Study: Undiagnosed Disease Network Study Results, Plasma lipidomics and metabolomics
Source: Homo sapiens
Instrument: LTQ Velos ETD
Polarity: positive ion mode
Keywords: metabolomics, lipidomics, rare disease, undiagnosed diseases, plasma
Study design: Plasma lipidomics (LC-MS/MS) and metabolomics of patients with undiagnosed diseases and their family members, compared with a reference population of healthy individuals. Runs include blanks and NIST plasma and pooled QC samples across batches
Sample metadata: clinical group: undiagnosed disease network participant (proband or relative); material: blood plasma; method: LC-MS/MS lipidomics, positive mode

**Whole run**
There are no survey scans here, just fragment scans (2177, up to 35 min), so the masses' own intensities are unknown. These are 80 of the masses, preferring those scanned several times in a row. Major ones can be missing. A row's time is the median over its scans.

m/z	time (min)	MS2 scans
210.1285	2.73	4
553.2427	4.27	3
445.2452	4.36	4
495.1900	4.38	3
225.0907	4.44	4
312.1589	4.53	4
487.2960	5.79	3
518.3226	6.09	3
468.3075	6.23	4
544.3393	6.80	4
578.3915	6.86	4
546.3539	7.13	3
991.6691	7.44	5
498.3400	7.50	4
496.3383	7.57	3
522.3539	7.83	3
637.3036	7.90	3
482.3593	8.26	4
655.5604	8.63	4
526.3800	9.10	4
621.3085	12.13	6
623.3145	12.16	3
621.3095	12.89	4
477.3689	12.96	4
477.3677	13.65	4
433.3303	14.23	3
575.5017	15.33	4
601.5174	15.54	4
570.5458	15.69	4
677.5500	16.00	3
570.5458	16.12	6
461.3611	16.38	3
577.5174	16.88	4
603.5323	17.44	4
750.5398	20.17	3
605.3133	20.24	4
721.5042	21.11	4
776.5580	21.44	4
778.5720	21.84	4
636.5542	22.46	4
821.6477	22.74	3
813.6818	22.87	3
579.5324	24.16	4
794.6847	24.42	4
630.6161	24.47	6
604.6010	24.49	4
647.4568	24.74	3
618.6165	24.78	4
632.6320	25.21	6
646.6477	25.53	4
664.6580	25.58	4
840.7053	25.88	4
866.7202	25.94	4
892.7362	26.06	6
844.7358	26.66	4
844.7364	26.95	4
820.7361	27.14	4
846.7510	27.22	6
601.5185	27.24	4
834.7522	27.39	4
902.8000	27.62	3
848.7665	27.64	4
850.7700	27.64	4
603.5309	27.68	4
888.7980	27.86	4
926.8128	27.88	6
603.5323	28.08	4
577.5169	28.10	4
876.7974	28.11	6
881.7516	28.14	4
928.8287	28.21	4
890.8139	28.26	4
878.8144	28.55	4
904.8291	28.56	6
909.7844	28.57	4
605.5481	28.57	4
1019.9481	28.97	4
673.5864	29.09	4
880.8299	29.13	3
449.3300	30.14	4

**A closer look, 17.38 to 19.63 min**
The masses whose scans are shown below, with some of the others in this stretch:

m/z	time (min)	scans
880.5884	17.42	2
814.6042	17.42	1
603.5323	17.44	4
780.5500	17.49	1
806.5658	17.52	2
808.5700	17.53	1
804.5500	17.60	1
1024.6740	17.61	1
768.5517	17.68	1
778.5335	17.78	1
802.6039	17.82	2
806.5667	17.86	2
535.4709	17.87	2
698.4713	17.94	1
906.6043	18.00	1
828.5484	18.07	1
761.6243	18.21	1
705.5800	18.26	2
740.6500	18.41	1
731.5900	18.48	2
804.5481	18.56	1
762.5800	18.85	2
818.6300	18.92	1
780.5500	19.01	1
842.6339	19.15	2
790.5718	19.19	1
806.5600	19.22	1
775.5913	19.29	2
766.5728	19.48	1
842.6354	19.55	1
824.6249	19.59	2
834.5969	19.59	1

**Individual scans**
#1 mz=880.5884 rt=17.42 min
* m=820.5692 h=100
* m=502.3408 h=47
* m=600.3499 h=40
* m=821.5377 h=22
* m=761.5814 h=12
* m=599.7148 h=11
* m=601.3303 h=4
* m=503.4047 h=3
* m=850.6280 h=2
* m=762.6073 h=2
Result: Losses from the precursor: C2H4O2 to 820.5692. Ion formula probably C45H87NO13P+. A better scan would help confirm this. Confidence 0.75.

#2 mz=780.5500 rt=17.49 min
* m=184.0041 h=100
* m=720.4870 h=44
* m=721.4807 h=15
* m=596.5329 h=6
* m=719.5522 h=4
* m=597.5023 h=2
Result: The ion is C44H79NO8P+. A better scan would help confirm this.

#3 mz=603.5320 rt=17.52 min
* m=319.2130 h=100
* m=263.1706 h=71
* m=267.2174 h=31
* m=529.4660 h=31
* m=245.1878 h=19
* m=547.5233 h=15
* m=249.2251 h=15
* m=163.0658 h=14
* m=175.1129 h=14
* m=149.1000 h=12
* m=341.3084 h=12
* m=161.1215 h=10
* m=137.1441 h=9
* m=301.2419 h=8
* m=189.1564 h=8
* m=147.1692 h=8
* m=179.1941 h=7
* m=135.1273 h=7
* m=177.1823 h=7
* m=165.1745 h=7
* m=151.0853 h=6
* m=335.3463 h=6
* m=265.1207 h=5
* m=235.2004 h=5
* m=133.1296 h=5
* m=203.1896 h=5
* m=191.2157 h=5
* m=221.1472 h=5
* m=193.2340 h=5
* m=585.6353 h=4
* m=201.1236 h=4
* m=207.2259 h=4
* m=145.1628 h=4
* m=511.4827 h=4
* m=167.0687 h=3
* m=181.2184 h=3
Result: The ion is C39H71O4+. A better scan would help confirm this.

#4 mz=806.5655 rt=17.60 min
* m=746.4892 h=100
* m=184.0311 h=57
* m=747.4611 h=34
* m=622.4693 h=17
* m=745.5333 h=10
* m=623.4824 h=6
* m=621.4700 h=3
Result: Ion formula probably C46H81NO8P+. A better scan would help confirm this. Confidence 0.73.

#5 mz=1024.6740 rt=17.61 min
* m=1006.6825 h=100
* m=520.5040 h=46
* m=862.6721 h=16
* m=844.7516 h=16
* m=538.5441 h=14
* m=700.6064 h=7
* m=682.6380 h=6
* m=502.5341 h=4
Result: Ion formula probably C52H98NO18+. Some main peaks are unassigned, so the spectrum may be mixed.

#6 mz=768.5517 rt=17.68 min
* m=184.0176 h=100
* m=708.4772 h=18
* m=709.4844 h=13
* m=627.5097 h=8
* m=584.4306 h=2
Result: Ion formula probably C43H79NO8P+. A better scan would help confirm this.

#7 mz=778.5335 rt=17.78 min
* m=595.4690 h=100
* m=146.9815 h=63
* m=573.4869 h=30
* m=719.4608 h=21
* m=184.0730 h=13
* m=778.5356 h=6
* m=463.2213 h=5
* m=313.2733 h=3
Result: Losses from the precursor: C3H9N to 719.4608. Ion formula probably C42H78NNaO8P+. Confidence 0.51. Likely class: Glycerophospholipids.

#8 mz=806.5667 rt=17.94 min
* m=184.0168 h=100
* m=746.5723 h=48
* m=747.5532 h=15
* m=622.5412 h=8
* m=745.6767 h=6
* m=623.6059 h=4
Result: Ion formula probably C46H81NO8P+. A better scan would help confirm this.

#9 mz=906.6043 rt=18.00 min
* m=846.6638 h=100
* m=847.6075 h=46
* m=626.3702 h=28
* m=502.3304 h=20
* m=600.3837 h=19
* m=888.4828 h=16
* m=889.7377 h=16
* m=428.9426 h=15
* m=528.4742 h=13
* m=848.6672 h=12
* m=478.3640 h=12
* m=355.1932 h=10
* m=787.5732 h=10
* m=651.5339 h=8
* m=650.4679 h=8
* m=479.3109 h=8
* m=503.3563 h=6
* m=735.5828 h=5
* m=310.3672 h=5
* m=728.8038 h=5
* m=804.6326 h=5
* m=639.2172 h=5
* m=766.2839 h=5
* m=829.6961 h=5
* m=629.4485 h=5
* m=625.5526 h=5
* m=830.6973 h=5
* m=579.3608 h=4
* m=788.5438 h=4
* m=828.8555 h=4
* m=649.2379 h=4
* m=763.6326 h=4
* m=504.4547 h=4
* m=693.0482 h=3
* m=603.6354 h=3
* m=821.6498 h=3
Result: Ion formula probably C47H89NO13P+. Another ion of the same compound would help confirm this.

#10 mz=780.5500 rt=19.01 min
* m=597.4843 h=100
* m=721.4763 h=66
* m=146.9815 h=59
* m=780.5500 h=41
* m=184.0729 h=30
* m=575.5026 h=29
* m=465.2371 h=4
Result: Assigned product ions: 721.4763 C39H71NaO8P+, 575.5026 C37H67O4+, 465.2371 C23H39NaO6P+, 146.9815 C2H5NaO4P+. Likely formula C42H80NO8P ([M+Na]+, ion C42H80NNaO8P+). Confidence 0.96. Likely class: Glycerophospholipids.

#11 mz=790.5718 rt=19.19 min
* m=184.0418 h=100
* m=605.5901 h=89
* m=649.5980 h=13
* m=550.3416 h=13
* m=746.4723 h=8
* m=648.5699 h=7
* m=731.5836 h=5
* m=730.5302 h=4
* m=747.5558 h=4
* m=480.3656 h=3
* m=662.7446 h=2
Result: Ion formula probably C46H81NO7P+. A better scan would help confirm this.

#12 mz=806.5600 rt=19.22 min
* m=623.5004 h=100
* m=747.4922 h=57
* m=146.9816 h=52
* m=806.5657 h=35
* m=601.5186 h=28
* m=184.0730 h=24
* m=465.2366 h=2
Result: Ion formula probably C44H82NNaO8P+. Confidence 0.70. Likely class: Glycerophospholipids. A better scan would help confirm this.

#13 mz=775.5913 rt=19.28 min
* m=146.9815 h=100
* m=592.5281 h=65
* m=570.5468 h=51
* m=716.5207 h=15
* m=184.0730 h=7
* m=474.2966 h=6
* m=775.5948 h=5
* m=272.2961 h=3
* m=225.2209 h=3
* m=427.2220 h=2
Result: Losses from the precursor: C3H9N to 716.5207. Ion formula probably C42H84N2O8P+. A better scan would help confirm this. Confidence 0.74.

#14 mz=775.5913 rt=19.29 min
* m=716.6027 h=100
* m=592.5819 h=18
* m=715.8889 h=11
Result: Ion formula probably C42H84N2O8P+. A better scan would help confirm this.

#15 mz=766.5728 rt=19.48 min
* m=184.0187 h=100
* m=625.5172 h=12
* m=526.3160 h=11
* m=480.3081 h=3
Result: The ion is C44H81NO7P+. Some main peaks are unassigned, so the spectrum may be mixed.

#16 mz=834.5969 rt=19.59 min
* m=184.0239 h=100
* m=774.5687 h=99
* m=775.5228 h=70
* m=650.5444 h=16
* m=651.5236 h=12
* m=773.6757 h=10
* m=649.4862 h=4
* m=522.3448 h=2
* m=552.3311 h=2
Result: Losses from the precursor: C3H9N to 775.5228. A weak lead: PC 40:6, C48H84NO8P, [M+H]+. A better scan would help confirm this. Confidence 0.67.

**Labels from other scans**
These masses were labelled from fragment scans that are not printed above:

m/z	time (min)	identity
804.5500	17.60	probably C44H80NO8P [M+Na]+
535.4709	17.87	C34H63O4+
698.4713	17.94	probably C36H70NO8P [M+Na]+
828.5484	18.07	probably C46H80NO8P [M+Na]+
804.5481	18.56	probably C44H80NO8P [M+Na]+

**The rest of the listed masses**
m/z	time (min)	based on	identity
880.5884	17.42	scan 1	tentatively C45H87NO13P+
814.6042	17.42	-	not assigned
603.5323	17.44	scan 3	probably C39H71O4+
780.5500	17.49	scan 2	probably C44H79NO8P+
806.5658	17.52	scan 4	tentatively C46H81NO8P+
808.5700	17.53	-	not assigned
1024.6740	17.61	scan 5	tentatively C52H98NO18+ (the spectrum may be mixed)
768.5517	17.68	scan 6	tentatively C43H79NO8P+
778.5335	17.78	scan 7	tentatively C42H78NNaO8P+
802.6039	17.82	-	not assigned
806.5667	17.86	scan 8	tentatively C46H81NO8P+
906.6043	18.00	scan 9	tentatively C47H89NO13P+
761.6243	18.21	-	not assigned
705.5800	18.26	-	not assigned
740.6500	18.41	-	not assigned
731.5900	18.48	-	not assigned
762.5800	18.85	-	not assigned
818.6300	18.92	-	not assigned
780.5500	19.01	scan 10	probably C42H80NO8P [M+Na]+
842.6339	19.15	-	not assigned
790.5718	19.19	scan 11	tentatively C46H81NO7P+
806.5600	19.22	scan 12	tentatively C44H82NNaO8P+
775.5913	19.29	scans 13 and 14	tentatively C42H84N2O8P+
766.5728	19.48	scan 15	probably C44H81NO7P+ (the spectrum may be mixed)
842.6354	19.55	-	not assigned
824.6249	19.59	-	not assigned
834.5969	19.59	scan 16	tentatively PC 40:6, C48H84NO8P [M+H]+